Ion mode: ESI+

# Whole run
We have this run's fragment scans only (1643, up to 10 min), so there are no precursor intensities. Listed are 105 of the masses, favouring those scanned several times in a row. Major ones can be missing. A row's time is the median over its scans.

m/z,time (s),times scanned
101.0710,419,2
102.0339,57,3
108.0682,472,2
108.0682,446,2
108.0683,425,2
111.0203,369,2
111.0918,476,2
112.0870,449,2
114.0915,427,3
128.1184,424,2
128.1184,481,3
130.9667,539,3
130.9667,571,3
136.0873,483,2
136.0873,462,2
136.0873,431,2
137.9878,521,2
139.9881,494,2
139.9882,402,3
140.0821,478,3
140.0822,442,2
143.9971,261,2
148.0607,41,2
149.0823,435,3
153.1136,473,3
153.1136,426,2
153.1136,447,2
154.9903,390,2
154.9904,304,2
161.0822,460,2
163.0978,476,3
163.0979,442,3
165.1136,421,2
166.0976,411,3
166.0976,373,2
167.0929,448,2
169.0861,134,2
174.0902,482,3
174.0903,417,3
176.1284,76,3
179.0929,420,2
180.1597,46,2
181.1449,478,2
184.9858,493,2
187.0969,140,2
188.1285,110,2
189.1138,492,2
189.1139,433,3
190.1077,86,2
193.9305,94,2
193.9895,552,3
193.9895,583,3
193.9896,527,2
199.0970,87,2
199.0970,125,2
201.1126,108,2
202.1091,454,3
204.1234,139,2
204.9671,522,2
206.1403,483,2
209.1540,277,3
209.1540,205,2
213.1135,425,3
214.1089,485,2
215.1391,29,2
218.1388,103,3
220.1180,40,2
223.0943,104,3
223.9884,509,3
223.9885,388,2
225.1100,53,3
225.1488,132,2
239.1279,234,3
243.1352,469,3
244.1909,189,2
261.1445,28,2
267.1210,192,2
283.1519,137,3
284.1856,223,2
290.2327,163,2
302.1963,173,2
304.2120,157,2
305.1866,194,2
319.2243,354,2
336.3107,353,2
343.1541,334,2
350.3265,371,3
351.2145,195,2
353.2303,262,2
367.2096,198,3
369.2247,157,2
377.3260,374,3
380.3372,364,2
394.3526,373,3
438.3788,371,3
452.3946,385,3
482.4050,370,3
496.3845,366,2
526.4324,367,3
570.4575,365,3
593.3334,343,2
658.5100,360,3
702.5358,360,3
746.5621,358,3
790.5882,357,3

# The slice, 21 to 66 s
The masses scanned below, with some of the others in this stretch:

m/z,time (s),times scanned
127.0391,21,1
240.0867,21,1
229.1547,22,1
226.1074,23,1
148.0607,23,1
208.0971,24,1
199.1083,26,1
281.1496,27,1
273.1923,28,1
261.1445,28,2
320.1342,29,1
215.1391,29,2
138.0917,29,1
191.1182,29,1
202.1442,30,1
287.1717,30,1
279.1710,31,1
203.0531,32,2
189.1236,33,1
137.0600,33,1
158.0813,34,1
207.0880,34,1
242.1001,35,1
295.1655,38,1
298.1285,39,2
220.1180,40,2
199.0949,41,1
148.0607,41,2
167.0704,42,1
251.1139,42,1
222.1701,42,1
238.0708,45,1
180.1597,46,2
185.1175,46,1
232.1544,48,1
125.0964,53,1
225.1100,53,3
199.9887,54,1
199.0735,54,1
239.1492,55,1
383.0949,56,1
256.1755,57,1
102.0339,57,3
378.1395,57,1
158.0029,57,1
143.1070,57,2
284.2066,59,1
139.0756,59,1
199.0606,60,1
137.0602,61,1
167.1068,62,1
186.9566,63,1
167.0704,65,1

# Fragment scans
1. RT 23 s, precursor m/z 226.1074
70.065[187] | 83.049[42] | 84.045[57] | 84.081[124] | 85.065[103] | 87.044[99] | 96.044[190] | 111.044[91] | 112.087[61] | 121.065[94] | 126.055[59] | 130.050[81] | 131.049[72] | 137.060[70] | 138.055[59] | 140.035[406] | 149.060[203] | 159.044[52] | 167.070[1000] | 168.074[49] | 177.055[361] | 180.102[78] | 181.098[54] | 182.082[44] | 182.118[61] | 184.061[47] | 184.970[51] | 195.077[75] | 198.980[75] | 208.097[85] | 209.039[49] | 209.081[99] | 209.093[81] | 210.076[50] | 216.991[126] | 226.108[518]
Ion C11H16NO4+, likely [M+H]+ of C11H15NO4; structure open.

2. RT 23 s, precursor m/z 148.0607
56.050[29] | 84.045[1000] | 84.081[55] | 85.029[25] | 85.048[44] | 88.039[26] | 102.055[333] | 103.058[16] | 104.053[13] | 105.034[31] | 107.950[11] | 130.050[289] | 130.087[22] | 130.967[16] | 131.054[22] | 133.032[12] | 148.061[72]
[M+H]+, C5H9NO4, NC(CCC(=O)O)C(=O)O, glutamic acid [level 2]. Belongs to Organic acids and derivatives > Carboxylic acids and derivatives.

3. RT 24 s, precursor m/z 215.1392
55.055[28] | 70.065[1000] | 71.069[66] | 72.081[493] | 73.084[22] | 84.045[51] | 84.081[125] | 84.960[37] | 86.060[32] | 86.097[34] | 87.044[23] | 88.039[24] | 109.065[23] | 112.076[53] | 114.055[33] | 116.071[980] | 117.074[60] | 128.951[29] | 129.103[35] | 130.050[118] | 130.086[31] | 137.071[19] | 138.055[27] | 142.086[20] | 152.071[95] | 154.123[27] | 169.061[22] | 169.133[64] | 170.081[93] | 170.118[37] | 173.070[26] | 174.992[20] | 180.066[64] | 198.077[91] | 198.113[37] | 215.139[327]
Level 3: C10H18N2O3 | [M+H]+ | Valylproline or isomer | CC(C)C(N)C(=O)N1CCCC1C(=O)O Could also be H-Pro-Val-OH (CC(C)C(NC(=O)C1CCCN1)C(=O)O). Class: Organic acids and derivatives > Carboxylic acids and derivatives.

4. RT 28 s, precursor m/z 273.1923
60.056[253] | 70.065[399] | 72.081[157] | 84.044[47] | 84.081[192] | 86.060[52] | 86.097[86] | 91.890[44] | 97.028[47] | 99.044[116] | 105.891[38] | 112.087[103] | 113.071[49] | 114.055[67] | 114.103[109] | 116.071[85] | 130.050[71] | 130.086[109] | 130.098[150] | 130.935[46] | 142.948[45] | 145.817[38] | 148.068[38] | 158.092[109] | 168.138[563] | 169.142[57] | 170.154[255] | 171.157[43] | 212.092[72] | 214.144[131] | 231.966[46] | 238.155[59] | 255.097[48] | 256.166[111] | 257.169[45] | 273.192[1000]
Fragment formulas: 170.154 C10H20NO+, 168.138 C10H18NO+, 84.081 C5H10N+, 70.065 C4H8N+. Ion C12H25N4O3+, likely [M+H]+ of C12H24N4O3; structure open. Likely class: Carboxylic acids and derivatives.

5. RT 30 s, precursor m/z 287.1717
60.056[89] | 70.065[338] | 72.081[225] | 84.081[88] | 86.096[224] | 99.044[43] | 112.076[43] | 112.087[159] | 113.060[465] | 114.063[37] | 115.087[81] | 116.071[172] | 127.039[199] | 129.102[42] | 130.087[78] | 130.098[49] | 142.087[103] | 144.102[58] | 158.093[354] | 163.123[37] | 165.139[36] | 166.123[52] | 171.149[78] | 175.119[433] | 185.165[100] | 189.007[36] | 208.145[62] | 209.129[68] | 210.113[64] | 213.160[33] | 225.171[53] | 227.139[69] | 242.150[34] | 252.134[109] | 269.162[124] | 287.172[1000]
Peaks explained: 175.119 C6H15N4O2+, 158.093 C6H12N3O2+, 113.060 C6H9O2+, 70.065 C4H8N+. Ion C12H23N4O4+, likely [M+H]+ of C12H22N4O4; structure open. Likely class: Carboxylic acids and derivatives.
Ranked candidates for C12H22N4O4 [M+H]+:
  0.12 CC(=O)CCCC(=O)NC(CCCNC(=N)N)C(=O)O (in silico)
  0.03 CCC(=O)CCC(=O)NC(CCCNC(=N)N)C(=O)O (in silico)
  0.85 none of these

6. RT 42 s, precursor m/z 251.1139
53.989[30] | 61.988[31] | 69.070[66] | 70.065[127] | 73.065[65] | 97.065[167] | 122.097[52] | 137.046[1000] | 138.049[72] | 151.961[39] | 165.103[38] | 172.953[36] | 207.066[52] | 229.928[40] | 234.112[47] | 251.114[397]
Ion formula C11H15N4O3+; adduct and structure open.

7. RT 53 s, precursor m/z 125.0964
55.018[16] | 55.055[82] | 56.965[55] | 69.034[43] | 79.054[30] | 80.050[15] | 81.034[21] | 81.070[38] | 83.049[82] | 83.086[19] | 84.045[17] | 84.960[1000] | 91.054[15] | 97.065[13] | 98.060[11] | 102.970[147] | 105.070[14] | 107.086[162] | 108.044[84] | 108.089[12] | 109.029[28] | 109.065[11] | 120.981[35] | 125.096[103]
Neutral losses: H2O to 107.086. Fragments: 107.086 C8H11+, 83.049 C5H7O+, 69.034 C4H5O+, 55.055 C4H7+. Ion C8H13O+, likely [M+H]+ of C8H12O; structure open. Some main peaks are unassigned, so the spectrum may be mixed.

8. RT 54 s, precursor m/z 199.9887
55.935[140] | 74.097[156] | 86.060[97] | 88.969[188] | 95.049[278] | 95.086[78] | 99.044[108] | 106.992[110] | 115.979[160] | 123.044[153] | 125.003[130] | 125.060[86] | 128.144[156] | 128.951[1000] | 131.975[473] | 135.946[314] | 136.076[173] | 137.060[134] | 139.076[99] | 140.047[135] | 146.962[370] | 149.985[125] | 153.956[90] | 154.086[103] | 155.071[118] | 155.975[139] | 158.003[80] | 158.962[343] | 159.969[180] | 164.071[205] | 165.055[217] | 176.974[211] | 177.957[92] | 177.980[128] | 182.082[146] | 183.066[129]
Reads as inorganic or metal-containing ion.

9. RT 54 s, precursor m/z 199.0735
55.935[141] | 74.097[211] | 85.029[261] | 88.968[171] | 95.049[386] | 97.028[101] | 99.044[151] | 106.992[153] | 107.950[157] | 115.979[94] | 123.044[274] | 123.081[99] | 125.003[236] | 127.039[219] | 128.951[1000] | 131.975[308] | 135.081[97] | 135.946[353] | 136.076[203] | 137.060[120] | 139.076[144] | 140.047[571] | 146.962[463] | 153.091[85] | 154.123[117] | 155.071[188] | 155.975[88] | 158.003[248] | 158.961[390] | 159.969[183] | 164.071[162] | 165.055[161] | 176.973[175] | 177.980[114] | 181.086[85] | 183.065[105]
Likely calcium adduct ion: CaC5H16N2O2Na+. A better scan would help confirm this.

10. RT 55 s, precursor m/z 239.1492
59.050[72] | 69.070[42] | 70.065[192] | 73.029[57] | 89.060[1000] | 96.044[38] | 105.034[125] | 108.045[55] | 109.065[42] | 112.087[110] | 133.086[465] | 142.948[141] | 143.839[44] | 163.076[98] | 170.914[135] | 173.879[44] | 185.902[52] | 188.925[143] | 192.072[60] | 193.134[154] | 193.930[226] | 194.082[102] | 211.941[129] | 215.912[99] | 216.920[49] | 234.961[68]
By mass alone: 133.086 C6H13O3+, 112.087 C5H10N3+, 89.060 C4H9O2+, 70.065 C4H8N+, 59.050 C3H7O+. Possible markers: 133.086 (polyethylene glycol unit), 89.060 (polyethylene glycol unit), 70.065 (proline immonium).

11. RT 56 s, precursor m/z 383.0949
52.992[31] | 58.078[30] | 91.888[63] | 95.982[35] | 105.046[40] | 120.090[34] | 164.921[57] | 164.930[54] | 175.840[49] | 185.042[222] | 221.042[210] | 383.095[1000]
Peaks explained: 221.042 C9H10NaO5+, 185.042 C6H10NaO5+. Ion formula C15H20NaO10+; adduct and structure open.
Ranked candidates for C15H20O10 [M+Na]+:
  0.12 Glucosyringic acid, COc1cc(C(=O)O)cc(OC)c1OC1OC(CO)C(O)C(O)C1O
  0.05 Benzoic acid + 1O, 2MeO, O-Hex, COc1cc(C(=O)OC2OC(CO)C(O)C(O)C2O)cc(OC)c1O
  0.04 COc1cc(C(=O)OC2C(O)C(O)C(O)C(O)C2O)cc(OC)c1O
  0.03 COc1cc(C(=O)O)cc(CO)c1OC1OC(CO)C(O)C(O)C1O
  0.76 none of these

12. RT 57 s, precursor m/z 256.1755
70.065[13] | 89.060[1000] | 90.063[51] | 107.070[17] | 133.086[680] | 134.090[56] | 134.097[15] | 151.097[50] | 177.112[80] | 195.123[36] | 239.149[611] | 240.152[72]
Fragment formulas: 239.149 C10H23O6+, 133.086 C6H13O3+, 89.060 C4H9O2+. Best structure, with high confidence: pentaethylene glycol, OCCOCCOCCOCCOCCO (C10H22O6, [M+NH4]+).
Ranked candidates for C10H22O6 [M+NH4]+:
  0.91 pentaethylene glycol, OCCOCCOCCOCCOCCO
  0.09 none of these

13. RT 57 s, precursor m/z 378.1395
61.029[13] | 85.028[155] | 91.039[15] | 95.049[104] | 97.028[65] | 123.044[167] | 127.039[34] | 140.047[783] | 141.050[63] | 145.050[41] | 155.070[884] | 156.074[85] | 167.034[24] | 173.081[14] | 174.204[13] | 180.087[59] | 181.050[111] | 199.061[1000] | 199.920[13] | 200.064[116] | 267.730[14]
Glucosyringic acid, COc1cc(C(=O)O)cc(OC)c1OC1OC(CO)C(O)C(O)C1O or a close isomer (C15H20O10, [M+NH4]+). Likely class: Tannins.
Ranked candidates for C15H20O10 [M+NH4]+:
  0.40 Glucosyringic acid, COc1cc(C(=O)O)cc(OC)c1OC1OC(CO)C(O)C(O)C1O
  0.12 Benzoic acid + 1O, 2MeO, O-Hex, COc1cc(C(=O)OC2OC(CO)C(O)C(O)C2O)cc(OC)c1O
  0.48 none of these

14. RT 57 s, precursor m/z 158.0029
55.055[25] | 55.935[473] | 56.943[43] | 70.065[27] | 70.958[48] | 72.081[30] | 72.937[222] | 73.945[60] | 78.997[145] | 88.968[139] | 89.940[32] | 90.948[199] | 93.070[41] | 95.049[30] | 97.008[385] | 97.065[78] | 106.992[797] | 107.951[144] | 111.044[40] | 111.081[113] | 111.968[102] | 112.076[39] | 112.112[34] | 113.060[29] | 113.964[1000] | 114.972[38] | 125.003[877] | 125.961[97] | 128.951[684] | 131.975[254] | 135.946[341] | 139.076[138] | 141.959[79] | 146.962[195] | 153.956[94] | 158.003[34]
Reads as inorganic or metal-containing ion.

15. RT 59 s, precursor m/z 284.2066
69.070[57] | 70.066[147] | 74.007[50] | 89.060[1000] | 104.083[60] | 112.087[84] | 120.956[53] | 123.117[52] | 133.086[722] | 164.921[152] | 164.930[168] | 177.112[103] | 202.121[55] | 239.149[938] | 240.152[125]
Neutral losses: C2H7N to 239.149. [M+NH4]+ of C12H26O6; best candidate, uncertain: 3,6,9,12,15-Pentaoxaheptadecan-1-ol, CCOCCOCCOCCOCCOCCO. Likely class: Organooxygen compounds.
Ranked candidates for C12H26O6 [M+NH4]+:
  0.52 3,6,9,12,15-Pentaoxaheptadecan-1-ol, CCOCCOCCOCCOCCOCCO
  0.48 none of these

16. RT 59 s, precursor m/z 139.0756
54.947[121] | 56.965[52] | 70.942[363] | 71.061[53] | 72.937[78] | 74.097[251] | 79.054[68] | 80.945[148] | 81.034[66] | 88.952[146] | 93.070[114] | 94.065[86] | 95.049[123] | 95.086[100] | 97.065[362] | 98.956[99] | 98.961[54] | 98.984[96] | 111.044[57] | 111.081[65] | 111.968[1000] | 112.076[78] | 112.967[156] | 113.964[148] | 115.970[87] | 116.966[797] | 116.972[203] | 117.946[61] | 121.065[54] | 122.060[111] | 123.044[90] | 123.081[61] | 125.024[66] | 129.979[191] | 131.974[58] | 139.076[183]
Neutral losses: C2H2O to 97.065, CO2 to 95.086, CH2O2 to 93.070. Tentative composition C8H11O2+. Another ion of the same compound would help confirm this. Some main peaks are unassigned, so the spectrum may be mixed.

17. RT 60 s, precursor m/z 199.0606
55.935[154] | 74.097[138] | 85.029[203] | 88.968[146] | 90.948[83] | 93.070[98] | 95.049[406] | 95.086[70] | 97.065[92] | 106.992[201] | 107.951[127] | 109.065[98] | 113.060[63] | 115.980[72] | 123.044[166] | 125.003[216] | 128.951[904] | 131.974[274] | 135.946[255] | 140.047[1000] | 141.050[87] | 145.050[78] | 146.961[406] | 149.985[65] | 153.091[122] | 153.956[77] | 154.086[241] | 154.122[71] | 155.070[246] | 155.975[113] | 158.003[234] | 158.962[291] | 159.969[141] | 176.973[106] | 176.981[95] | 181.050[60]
Neutral losses: CO2 to 155.070. Fragment formulas: 155.070 C8H11O3+, 123.044 C7H7O2+, 95.049 C6H7O+, 85.029 C4H5O2+. Ion C9H11O5+, likely [M+H]+ of C9H10O5; structure open. Some main peaks are unassigned, so the spectrum may be mixed.

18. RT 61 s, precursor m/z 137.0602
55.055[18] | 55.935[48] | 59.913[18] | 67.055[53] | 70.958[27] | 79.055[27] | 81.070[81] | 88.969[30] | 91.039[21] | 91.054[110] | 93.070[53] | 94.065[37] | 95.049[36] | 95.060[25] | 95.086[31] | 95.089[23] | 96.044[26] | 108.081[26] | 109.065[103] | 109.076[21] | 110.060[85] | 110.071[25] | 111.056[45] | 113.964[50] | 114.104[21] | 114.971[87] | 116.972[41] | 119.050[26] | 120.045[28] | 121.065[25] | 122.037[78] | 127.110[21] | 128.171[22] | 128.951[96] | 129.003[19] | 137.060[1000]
Neutral losses: CO to 109.065, C2H2O to 95.049, CO2 to 93.070, CH2O2 to 91.054. Tentative composition C8H9O2+.

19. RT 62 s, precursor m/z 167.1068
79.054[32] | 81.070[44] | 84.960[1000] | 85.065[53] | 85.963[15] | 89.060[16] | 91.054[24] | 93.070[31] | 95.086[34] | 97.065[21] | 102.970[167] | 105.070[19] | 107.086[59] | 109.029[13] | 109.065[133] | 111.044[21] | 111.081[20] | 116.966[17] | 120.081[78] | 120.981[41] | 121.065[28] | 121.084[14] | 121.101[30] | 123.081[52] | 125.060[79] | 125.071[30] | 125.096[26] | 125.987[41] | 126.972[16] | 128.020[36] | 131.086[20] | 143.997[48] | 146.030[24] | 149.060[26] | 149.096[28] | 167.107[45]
Ion C10H15O2+, likely [M+H]+ of C10H14O2; structure open. Some main peaks are unassigned, so the spectrum may be mixed.

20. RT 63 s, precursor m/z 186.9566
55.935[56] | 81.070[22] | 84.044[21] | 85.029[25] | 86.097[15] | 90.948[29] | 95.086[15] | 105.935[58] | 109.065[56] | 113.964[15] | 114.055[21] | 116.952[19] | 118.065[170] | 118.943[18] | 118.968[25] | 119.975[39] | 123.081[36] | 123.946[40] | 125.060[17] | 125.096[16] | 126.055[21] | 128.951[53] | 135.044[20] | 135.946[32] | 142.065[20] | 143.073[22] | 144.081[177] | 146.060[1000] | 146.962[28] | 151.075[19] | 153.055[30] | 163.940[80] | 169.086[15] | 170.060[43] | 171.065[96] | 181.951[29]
Likely iron adduct ion: FeC4H5NO4+. A better scan would help confirm this.

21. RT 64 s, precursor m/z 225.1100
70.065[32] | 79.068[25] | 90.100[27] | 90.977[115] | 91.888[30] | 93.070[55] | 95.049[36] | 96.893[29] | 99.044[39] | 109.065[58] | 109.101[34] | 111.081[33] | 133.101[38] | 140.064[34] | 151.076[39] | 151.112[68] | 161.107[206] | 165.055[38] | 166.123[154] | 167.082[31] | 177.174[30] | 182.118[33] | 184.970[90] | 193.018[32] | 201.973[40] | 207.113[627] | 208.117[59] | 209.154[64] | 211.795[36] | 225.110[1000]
Tentative composition C10H18NaO4+. A better scan would help confirm this.

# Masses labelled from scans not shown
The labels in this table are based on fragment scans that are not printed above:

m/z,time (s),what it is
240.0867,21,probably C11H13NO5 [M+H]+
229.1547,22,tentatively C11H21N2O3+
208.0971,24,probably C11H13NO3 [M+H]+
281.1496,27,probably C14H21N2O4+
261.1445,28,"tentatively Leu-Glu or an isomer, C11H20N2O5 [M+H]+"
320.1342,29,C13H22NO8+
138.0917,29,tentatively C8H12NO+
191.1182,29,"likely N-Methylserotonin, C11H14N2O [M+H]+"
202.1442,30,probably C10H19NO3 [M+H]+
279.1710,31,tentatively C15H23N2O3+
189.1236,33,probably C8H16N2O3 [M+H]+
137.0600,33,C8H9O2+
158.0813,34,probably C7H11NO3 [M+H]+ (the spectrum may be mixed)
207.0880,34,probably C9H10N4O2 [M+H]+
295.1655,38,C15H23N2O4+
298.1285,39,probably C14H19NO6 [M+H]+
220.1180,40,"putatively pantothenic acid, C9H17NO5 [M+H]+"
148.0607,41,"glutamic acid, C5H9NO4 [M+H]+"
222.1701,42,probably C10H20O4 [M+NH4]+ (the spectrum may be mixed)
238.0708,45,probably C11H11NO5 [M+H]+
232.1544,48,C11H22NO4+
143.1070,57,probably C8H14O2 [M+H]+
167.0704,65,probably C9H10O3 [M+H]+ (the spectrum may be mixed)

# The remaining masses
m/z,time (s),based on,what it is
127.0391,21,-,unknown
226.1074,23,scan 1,probably C11H15NO4 [M+H]+
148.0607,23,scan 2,"putatively glutamic acid, C5H9NO4 [M+H]+"
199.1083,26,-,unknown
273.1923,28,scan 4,probably C12H24N4O3 [M+H]+
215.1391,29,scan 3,"tentatively Valylproline or an isomer, C10H18N2O3 [M+H]+"
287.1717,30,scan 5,probably C12H22N4O4 [M+H]+
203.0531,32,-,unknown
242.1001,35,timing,probably [M+Na]+ of the molecule that gives 220.1180 (putatively pantothenic acid)
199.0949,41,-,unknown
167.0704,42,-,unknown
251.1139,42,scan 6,C11H15N4O3+
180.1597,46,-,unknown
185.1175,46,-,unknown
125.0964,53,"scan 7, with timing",probably [M+H-H2O]+ of the molecule that gives 143.1070 (C8H14O2)
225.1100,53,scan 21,tentatively C10H18NaO4+
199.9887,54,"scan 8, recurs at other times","probably an inorganic or metal-containing ion (perhaps background, or a peak's tail)"
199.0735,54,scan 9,probably a calcium adduct ion
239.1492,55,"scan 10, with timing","probably [M+H]+ of the molecule that gives 256.1755 (pentaethylene glycol), usually a lab contaminant"
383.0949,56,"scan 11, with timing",probably [M+Na]+ of the molecule that gives 378.1395 (Glucosyringic acid or an isomer)
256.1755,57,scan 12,"pentaethylene glycol, C10H22O6 [M+NH4]+, usually a lab contaminant"
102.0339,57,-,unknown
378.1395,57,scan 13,"Glucosyringic acid or an isomer, C15H20O10 [M+NH4]+"
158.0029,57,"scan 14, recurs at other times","probably an inorganic or metal-containing ion (perhaps background, or a peak's tail)"
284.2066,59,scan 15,"tentatively 3,6,9,12,15-Pentaoxaheptadecan-1-ol, C12H26O6 [M+NH4]+, usually a lab contaminant"
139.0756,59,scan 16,tentatively C8H11O2+ (the spectrum may be mixed)
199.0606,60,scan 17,probably C9H10O5 [M+H]+ (the spectrum may be mixed)
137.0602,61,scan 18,tentatively C8H9O2+
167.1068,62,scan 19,probably C10H14O2 [M+H]+ (the spectrum may be mixed)
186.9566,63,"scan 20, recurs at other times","probably an iron adduct ion (perhaps background, or a peak's tail)"

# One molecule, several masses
- At 40 s, 2 masses probably come from one molecule, putatively pantothenic acid (C9H17NO5): 220.1180 [M+H]+ and 242.1001 [M+Na]+.
- At 57 s, 2 masses probably come from one molecule, pentaethylene glycol (C10H22O6), usually a lab contaminant: 256.1755 [M+NH4]+ and 239.1492 [M+H]+.
- At 57 s, 2 masses probably come from one molecule, Glucosyringic acid or an isomer (C15H20O10): 378.1395 [M+NH4]+ and 383.0949 [M+Na]+.
- At 57 s, 2 masses probably come from one molecule, C8H14O2: 143.1070 [M+H]+ and 125.0964 [M+H-H2O]+.